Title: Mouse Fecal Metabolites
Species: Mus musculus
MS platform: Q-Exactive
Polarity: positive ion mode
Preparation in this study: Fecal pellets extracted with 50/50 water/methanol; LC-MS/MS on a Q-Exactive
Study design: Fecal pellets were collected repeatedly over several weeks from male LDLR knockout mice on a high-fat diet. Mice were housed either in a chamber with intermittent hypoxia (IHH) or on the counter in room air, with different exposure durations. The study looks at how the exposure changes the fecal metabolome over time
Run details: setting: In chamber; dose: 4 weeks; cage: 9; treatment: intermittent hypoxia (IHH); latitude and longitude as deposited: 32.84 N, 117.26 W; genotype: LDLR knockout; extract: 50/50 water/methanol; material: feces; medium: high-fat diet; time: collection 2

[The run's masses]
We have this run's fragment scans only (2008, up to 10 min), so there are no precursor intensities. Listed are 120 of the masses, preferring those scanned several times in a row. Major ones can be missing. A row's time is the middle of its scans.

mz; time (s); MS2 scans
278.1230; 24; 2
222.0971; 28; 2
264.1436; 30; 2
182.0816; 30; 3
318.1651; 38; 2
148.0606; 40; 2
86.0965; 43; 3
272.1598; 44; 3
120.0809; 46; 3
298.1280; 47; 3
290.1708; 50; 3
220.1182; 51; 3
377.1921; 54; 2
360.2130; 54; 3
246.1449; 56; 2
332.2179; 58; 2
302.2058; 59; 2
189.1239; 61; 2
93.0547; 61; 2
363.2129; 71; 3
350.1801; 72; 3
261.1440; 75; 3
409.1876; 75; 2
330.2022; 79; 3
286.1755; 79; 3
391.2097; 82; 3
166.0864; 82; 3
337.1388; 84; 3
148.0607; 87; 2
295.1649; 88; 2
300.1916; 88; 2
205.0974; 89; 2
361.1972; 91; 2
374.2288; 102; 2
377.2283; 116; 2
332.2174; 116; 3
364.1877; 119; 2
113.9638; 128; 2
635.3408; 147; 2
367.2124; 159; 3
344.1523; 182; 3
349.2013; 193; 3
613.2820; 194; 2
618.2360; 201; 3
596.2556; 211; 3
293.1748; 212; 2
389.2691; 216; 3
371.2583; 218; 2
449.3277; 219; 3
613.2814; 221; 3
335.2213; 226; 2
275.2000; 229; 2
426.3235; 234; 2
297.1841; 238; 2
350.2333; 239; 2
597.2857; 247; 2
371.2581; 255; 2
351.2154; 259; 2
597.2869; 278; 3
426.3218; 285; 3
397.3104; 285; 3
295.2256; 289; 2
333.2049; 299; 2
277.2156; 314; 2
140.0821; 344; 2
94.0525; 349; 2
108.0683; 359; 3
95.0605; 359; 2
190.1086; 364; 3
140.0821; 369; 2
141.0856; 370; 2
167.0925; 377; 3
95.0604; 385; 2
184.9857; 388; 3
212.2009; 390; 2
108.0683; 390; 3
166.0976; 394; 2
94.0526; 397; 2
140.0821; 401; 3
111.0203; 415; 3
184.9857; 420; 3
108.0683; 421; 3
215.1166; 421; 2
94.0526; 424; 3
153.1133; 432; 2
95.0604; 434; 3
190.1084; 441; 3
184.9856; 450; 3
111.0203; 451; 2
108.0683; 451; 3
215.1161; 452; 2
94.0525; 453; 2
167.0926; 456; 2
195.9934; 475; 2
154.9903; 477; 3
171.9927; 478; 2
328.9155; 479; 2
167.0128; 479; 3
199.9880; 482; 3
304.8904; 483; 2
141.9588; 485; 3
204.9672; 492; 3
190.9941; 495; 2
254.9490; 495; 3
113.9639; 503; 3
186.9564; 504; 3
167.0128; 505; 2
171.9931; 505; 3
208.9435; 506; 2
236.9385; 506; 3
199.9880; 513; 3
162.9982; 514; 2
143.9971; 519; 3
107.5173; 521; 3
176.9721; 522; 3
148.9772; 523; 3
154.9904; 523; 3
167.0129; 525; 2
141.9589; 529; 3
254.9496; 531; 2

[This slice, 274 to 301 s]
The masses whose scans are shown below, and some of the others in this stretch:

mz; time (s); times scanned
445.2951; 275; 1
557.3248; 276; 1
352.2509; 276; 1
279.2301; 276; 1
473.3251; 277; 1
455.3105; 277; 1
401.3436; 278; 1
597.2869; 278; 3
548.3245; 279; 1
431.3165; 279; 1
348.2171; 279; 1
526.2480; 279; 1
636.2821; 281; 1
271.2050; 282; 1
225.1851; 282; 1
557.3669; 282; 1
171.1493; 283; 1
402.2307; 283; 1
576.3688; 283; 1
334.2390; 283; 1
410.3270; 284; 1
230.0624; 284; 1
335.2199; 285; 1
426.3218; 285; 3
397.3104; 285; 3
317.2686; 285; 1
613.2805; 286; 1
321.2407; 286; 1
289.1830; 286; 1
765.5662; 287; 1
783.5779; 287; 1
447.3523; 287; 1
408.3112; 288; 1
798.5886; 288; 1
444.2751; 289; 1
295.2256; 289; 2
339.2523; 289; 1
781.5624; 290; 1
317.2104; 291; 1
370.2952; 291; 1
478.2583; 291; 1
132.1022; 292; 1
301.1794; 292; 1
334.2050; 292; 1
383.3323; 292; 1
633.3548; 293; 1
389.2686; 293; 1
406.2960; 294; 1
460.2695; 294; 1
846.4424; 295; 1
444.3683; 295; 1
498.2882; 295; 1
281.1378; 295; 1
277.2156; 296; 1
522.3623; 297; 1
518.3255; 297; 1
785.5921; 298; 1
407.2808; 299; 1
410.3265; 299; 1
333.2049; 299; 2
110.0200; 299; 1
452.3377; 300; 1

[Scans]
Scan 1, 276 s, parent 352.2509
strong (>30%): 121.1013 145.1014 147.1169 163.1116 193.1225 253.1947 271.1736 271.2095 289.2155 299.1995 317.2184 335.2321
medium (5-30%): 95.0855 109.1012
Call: Likely formula C20H30O4 ([M+NH4]+, ion C20H34NO4+). This scan alone may not settle the call.

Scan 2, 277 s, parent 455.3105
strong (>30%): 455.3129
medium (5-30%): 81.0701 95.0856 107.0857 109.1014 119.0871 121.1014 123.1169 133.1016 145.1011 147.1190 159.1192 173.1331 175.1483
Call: By mass alone: 121.1014 C9H13+, 109.1014 C8H13+, 107.0857 C8H11+, 95.0856 C7H11+, 81.0701 C6H9+. No formula scored well. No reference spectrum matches. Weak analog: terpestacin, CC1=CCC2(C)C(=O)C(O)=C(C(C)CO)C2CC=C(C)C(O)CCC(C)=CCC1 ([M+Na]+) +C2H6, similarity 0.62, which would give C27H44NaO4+.

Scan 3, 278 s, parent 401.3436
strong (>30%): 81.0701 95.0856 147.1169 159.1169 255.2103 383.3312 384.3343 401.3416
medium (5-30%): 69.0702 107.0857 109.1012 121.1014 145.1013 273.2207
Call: Peaks explained: 383.3312 C27H43O+, 81.0701 C6H9+. [M+H-2H2O]+ of C27H48O4; probably 5beta-cholestane-3alpha,7alpha,12alpha,26-tetrol, CC(CO)CCCC(C)C1CCC2C3C(O)CC4CC(O)CCC4(C)C3CC(O)C12C or a near isomer. Likely class: Steroids and steroid derivatives.
Ranked candidates for C27H48O4 [M+H-2H2O]+: 5beta-cholestane-3alpha,7alpha,12alpha,26-tetrol, CC(CO)CCCC(C)C1CCC2C3C(O)CC4CC(O)CCC4(C)C3CC(O)C12C (24%); none of these (76%)

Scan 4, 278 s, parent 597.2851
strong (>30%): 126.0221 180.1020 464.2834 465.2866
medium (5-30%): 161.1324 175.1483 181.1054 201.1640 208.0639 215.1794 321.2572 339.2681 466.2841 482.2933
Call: Peaks explained: 180.1020 C10H14NO2+, 126.0221 C2H8NO3S+. [M+NH4]+ of C26H45NO9S2; probably Taurochenodeoxycholic acid 3-sulfate, CC(CCC(=O)NCCS(=O)(=O)O)C1CCC2C3C(O)CC4CC(OS(=O)(=O)O)CCC4(C)C3CCC12C or a near isomer. Likely class: Steroids and steroid derivatives.
Ranked candidates for C26H45NO9S2 [M+NH4]+: Taurochenodeoxycholic acid 3-sulfate, CC(CCC(=O)NCCS(=O)(=O)O)C1CCC2C3C(O)CC4CC(OS(=O)(=O)O)CCC4(C)C3CCC12C (38%); Taurochenodeoxycholic acid 7-sulfate, CC(CCC(=O)NCCS(=O)(=O)O)C1CCC2C3C(OS(=O)(=O)O)CC4CC(O)CCC4(C)C3CCC12C (12%); taurodeoxycholic acid 3-sulfate, CC(CCC(=O)NCCS(=O)(=O)O)C1CCC2C3CCC4CC(OS(=O)(=O)O)CCC4(C)C3CC(O)C12C (9%); none of these (41%)

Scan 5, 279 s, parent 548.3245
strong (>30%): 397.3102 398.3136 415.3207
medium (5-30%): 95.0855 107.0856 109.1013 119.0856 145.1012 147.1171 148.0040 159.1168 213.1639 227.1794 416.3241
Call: Assigned ions: 159.1168 C12H15+, 107.0856 C8H11+. Likely formula C27H46O8S ([M+NH4]+, ion C27H50NO8S+).

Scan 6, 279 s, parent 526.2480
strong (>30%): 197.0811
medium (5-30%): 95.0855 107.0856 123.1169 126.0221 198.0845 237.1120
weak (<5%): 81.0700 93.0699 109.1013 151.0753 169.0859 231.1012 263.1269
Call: By mass alone: 123.1169 C9H15+, 107.0856 C8H11+, 95.0855 C7H11+. No formula scored well. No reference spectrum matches.

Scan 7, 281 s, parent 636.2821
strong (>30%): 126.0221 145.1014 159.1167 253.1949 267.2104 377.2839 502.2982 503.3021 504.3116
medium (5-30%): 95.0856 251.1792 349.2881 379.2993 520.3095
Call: Peaks explained: 502.2982 C25H44NO9+, 377.2839 C27H37O+, 126.0221 C2H8NO3S+. Tentative composition C29H50NO10S2+.

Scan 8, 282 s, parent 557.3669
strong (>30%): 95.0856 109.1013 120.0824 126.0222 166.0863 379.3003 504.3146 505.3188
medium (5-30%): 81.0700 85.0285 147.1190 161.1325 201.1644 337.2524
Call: Tentative composition C33H50NO6+. The selected precursor is its M+1 isotope peak.

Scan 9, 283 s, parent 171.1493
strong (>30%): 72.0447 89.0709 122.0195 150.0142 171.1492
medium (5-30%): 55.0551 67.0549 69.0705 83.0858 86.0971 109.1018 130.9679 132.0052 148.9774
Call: Assigned ions: 89.0709 C3H9N2O+, 83.0858 C6H11+, 72.0447 C3H6NO+, 55.0551 C4H7+. [M+H]+ of C9H18N2O; best candidate, uncertain: 3-Cyclohexyl-1,1-dimethylurea, CN(C)C(=O)NC1CCCCC1.
Ranked candidates for C9H18N2O [M+H]+: 3-Cyclohexyl-1,1-dimethylurea, CN(C)C(=O)NC1CCCCC1 (62%); none of these (38%)

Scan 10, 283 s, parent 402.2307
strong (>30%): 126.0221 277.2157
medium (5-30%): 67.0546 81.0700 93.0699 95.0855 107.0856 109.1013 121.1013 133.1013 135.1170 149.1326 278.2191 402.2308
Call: Assigned ions: 277.2157 C18H29O2+, 135.1170 C10H15+, 126.0221 C2H8NO3S+, 121.1013 C9H13+, 95.0855 C7H11+, 81.0700 C6H9+. Tentatively the lipid FA 18:3;O amide of taurine (C20H35NO5S, [M+H]+).

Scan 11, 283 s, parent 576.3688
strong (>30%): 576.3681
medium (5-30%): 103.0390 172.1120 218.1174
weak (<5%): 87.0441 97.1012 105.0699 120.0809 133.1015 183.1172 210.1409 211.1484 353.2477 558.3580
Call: Mass differences fit H2O to 558.3580. By mass alone: 172.1120 C12H14N+, 133.1015 C10H13+, 105.0699 C8H9+, 103.0390 C4H7O3+, 87.0441 C4H7O2+. Candidate ion formulas, none certain: C29H55NO8P+, score 0.31. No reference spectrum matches.

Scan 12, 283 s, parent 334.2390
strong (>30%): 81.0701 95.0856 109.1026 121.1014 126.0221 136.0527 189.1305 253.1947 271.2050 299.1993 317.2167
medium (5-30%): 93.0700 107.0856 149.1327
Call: Assigned product ions: 299.1993 C20H27O2+, 271.2050 C19H27O+, 253.1947 C19H25+, 121.1014 C9H13+, 95.0856 C7H11+, 81.0701 C6H9+. Likely formula C20H28O3 ([M+NH4]+, ion C20H32NO3+).
Ranked candidates for C20H28O3 [M+NH4]+: CC(C)(O)c1ccc2c(c1)CCC1C(C)(C(=O)O)CCCC21C (8%); Hardwickic acid, CC1CCC2(C)C(C(=O)O)=CCCC2C1(C)CCc1ccoc1 (4%); none of these (88%)

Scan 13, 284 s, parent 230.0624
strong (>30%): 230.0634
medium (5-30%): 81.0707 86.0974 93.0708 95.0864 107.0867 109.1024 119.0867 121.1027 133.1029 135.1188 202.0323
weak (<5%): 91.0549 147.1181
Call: Mass differences fit C2H4 to 202.0323. Tentative composition C13H12NOS+. This scan alone may not settle the call.

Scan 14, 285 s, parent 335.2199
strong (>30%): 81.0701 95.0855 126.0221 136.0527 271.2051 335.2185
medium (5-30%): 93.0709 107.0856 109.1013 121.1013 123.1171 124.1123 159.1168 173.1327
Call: Mass differences fit CH2O2 + H2O to 271.2051. By mass alone: 173.1327 C13H17+, 124.1123 C8H14N+, 109.1013 C8H13+, 95.0855 C7H11+, 81.0701 C6H9+. No formula scored well. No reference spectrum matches.

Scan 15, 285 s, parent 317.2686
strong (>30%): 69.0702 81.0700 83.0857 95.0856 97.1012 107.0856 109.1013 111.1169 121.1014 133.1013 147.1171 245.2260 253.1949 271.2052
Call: Fragment formulas: 97.1012 C7H13+, 83.0857 C6H11+, 69.0702 C5H9+. [M+H]+ of C18H36O4; probably 9,10-Dihydroxystearic acid, CCCCCCCCC(O)C(O)CCCCCCCC(=O)O or a near isomer. Likely class: Fatty Acyls.

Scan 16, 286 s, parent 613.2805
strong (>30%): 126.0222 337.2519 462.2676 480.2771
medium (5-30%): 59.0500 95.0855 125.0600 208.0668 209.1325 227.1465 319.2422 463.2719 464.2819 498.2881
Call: [M+NH4]+ of C26H45NO10S2; a weak lead is 3-Sulfocholyltaurine, CC(CCC(=O)NCCS(=O)(=O)O)C1CCC2C3C(O)CC4CC(OS(=O)(=O)O)CCC4(C)C3CC(O)C12C or something close to it. Likely class: Steroids and steroid derivatives.
Ranked candidates for C26H45NO10S2 [M+NH4]+: 3-Sulfocholyltaurine, CC(CCC(=O)NCCS(=O)(=O)O)C1CCC2C3C(O)CC4CC(OS(=O)(=O)O)CCC4(C)C3CC(O)C12C (27%); CC(CCC(=O)NCCS(=O)(=O)O)C1CCC2C3C(OS(=O)(=O)O)CC4CC(O)CCC4(C)C3CC(O)C12C (14%); CC(CCC(=O)NCCS(=O)(=O)O)C1CCC2C3C(O)CC4CC(O)CCC4(C)C3CC(OS(=O)(=O)O)C12C (in silico) (3%); none of these (56%)

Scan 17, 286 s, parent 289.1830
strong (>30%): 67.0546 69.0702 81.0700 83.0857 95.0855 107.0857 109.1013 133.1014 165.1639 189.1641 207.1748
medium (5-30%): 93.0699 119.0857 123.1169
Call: Candidate ion formulas, none certain: C15H29O3S+, score 0.59. Assuming C15H29O3S+: assigned product ions: 189.1641 C14H21+, 165.1639 C12H21+. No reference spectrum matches.

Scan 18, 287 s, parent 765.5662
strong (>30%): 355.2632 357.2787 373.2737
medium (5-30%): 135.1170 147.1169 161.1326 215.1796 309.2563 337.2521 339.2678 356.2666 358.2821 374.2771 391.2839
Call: [M+H]+ of C48H76O7; a weak lead is CC(CCC(=O)OC1CCC2(C)C(C1)CC(O)C1C2CCC2(C)C(C(C)CCC(=O)O)CCC12)C1CCC2C3C(=O)CC4CC(O)CCC4(C)C3CCC12C or something close to it. Likely class: Steroids and steroid derivatives. This scan alone may not settle the call.
Ranked candidates: CC(CCC(=O)OC1CCC2(C)C(C1)CC(O)C1C2CCC2(C)C(C(C)CCC(=O)O)CCC12)C1CCC2C3C(=O)CC4CC(O)CCC4(C)C3CCC12C as [M+H]+ (22%); CC(CCC(=O)O)C1CCC2C3C(O)CC4CC(OC(=O)CCC(C)C5CCC6C7C(O)CC8CC(O)CCC8(C)C7CC(O)C56C)CCC4(C)C3CCC12C as [M+H-H2O]+ (7%); CC(CCC(=O)OC1CCC2(C)C(CCC3C2CC(O)C2(C)C(C(C)CCC(=O)O)CCC32)C1)C1CCC2C3CCC4CC(O)CCC4(C)C3CC(=O)C12C as [M+H]+ (4%); none of these (67%)

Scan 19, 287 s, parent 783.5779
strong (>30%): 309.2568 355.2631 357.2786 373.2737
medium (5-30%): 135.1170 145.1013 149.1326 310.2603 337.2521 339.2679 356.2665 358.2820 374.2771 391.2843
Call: Assigned ions: 357.2786 C24H37O2+, 355.2631 C24H35O2+. Tentative composition C48H79O8+.
Ranked candidates for C48H78O8 [M+H]+: CC(CCC(=O)OC1CCC2(C)C(C1)CC(O)C1C2CC(O)C2(C)C(C(C)CCC(=O)O)CCC12)C1CCC2C3CCC4CC(O)CCC4(C)C3CC(O)C12C (29%); CC(CCC(=O)O)C1CCC2C3C(O)CC4CC(OC(=O)CCC(C)C5CCC6C7C(O)CC8CC(O)CCC8(C)C7CC(O)C56C)CCC4(C)C3CCC12C (14%); CC(CCC(=O)OC1CCC2(C)C(C1)CC(O)C1C2CC(O)C2(C)C(C(C)CCC(=O)O)CCC12)C1CCC2C3C(O)CC4CC(O)CCC4(C)C3CCC12C (4%); none of these (53%)

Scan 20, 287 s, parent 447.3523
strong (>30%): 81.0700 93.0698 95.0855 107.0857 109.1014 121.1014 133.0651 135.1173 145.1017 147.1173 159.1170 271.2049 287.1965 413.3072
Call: By mass alone: 109.1014 C8H13+, 107.0857 C8H11+, 95.0855 C7H11+, 93.0698 C7H9+, 81.0700 C6H9+. No formula scored well. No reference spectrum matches.

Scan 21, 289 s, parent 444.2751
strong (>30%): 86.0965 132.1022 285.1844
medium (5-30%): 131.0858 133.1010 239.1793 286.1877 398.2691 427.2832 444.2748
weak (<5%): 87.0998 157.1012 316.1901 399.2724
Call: Fragments: 398.2691 C25H36NO3+, 285.1844 C19H25O2+, 133.1010 C10H13+, 132.1022 C6H14NO2+, 131.0858 C10H11+, 86.0965 C5H12N+. Likely formula C26H37NO5 ([M+H]+, ion C26H38NO5+). Likely class: Prenol lipids.
Ranked candidates for C26H37NO5 [M+H]+: CCC(C)C(NC(=O)C(C)c1ccc2c(c1)CCC1C(C)(C(=O)O)CCCC21C)C(=O)O (in silico) (10%); none of these (90%)

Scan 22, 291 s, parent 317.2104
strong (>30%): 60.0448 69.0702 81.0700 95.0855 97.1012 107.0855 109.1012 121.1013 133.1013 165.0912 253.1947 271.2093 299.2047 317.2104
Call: Mass differences fit CH2O2 + H2O to 253.1947. Fragment formulas: 253.1947 C19H25+, 165.0912 C10H13O2+, 95.0855 C7H11+. Likely formula C20H28O3 ([M+H]+, ion C20H29O3+).
Ranked candidates for C20H28O3 [M+H]+: CC(C)(O)c1ccc2c(c1)CCC1C(C)(C(=O)O)CCCC21C (19%); CC(C)c1ccc2c(c1)C(O)CC1C(C)(C(=O)O)CCCC21C (13%); hydroxyretinoate, CC(C=CC1=C(C)C(O)CCC1(C)C)=CC=CC(C)=CC(=O)O (8%); 12-hydroxy-kaura-9(11),16-dien-18-oic acid, C=C1CC23CCC4C(C)(C(=O)O)CCCC4(C)C2=CC(O)C1C3 (8%); CC1(C(=O)O)CCCC2(C)C3=CCC4CC3(C=C4CO)CCC12 (4%); none of these (48%)

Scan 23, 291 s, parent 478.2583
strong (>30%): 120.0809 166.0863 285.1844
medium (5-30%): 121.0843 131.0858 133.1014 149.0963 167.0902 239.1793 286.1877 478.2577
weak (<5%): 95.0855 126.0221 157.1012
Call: Fragments: 285.1844 C19H25O2+, 166.0863 C9H12NO2+, 120.0809 C8H10N+. Likely formula C29H35NO5 ([M+H]+, ion C29H36NO5+).

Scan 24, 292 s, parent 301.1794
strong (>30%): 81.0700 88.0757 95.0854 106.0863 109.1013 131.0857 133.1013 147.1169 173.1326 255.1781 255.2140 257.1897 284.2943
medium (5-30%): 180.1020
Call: Mass differences fit CO2 to 257.1897. By mass alone: 131.0857 C10H11+, 109.1013 C8H13+, 106.0863 C4H12NO2+, 95.0854 C7H11+, 88.0757 C4H10NO+. No formula scored well. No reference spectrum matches.

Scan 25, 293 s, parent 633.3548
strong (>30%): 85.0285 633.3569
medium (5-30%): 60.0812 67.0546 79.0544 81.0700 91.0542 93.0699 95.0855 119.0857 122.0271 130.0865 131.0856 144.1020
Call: By mass alone: 85.0285 C4H5O2+, 81.0700 C6H9+, 79.0544 C6H7+, 67.0546 C5H7+, 60.0812 C3H10N+. Often a marker: 85.0285 (the acylcarnitine marker); isomers are possible. No formula scored well. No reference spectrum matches.

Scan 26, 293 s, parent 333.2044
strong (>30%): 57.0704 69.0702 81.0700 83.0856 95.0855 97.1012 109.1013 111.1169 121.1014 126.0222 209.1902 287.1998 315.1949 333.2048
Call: Mass differences fit H2O to 315.1949, CH2O2 to 287.1998. Fragments: 209.1902 C14H25O+, 111.1169 C8H15+, 69.0702 C5H9+. Likely formula C20H28O4 ([M+H]+, ion C20H29O4+).
Ranked candidates for C20H28O4 [M+H]+: Gibberellin A12, C=C1CC23CC1CCC2C1(C)CCCC(C)(C(=O)O)C1C3C(=O)O (19%); none of these (81%)

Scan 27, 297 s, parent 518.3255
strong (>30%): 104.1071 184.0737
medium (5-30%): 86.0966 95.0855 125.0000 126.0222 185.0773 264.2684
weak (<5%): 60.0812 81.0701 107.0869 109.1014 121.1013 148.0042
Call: Tentative composition C24H50NNaO7P+. Another ion of the same compound would help confirm this.

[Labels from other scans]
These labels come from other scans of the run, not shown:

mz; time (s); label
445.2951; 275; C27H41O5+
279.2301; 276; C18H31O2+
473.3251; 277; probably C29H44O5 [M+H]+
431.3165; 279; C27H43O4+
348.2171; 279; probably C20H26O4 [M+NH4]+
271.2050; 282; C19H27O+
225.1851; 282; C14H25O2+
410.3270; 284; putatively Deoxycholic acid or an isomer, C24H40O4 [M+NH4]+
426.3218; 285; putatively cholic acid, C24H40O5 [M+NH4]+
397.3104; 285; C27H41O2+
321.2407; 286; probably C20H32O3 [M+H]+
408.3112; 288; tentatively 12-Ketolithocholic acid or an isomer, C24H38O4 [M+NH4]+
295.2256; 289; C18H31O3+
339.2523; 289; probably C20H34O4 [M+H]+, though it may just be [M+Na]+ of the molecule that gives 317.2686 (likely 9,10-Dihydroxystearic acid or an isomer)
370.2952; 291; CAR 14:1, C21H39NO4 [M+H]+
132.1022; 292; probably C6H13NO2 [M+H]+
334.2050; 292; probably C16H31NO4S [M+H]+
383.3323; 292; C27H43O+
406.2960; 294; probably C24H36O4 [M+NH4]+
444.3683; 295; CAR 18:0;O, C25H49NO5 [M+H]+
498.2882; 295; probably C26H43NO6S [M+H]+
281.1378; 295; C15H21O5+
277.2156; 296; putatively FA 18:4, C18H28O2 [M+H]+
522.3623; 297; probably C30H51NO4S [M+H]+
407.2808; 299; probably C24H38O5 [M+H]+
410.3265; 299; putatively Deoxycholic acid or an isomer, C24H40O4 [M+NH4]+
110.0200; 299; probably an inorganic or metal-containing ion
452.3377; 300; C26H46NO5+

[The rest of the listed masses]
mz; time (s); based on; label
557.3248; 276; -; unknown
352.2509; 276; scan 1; probably C20H30O4 [M+NH4]+
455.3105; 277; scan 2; unknown
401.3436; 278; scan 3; likely 5beta-cholestane-3alpha,7alpha,12alpha,26-tetrol or an isomer, C27H48O4 [M+H-2H2O]+
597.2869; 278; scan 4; likely Taurochenodeoxycholic acid 3-sulfate or an isomer, C26H45NO9S2 [M+NH4]+
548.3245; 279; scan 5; probably C27H46O8S [M+NH4]+
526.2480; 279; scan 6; unknown
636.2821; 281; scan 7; tentatively C29H50NO10S2+
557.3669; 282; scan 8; perhaps an isotope peak of C33H50NO6+
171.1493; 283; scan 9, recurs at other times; tentatively 3-Cyclohexyl-1,1-dimethylurea, C9H18N2O [M+H]+ (perhaps background, or a peak's tail)
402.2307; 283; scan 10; tentatively FA 18:3;O amide of taurine, C20H35NO5S [M+H]+
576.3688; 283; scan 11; unknown
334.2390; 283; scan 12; probably C20H28O3 [M+NH4]+
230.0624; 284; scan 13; tentatively C13H12NOS+
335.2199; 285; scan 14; unknown
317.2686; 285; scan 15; likely 9,10-Dihydroxystearic acid or an isomer, C18H36O4 [M+H]+
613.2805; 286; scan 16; tentatively 3-Sulfocholyltaurine or an isomer, C26H45NO10S2 [M+NH4]+
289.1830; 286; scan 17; unknown
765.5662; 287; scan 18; tentatively CC(CCC(=O)OC1CCC2(C)C(C1)CC(O)C1C2CCC2(C)C(C(C)CCC(=O)O)CCC12)C1CCC2C3C(=O)CC4CC(O)CCC4(C)C3CCC12C or an isomer, C48H76O7 [M+H]+
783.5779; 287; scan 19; tentatively C48H79O8+
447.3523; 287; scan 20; unknown
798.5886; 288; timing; probably [2M+NH4]+ of the molecule that gives 408.3112 (tentatively 12-Ketolithocholic acid or an isomer)
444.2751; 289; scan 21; probably C26H37NO5 [M+H]+
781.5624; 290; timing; probably [2M+H]+ of the molecule that gives 408.3112 (tentatively 12-Ketolithocholic acid or an isomer)
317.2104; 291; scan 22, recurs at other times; probably C20H28O3 [M+H]+ (perhaps background, or a peak's tail)
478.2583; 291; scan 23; probably C29H35NO5 [M+H]+
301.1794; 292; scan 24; unknown
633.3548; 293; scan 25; unknown
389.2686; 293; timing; probably [M+H]+ of the molecule that gives 406.2960 (C24H36O4)
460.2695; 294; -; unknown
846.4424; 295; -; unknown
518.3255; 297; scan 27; tentatively C24H50NNaO7P+
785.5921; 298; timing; probably [2M+H]+ of the molecule that gives 410.3265 (putatively Deoxycholic acid or an isomer)
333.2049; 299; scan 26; probably C20H28O4 [M+H]+

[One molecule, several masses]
- At 288 s, 3 masses probably come from one molecule, tentatively 12-Ketolithocholic acid or an isomer (C24H38O4): 408.3112 [M+NH4]+, 781.5624 [2M+H]+ and 798.5886 [2M+NH4]+.
- At 294 s, 2 masses probably come from one molecule, C24H36O4: 406.2960 [M+NH4]+ and 389.2686 [M+H]+.
- At 299 s, 2 masses probably come from one molecule, putatively Deoxycholic acid or an isomer (C24H40O4): 410.3265 [M+NH4]+ and 785.5921 [2M+H]+.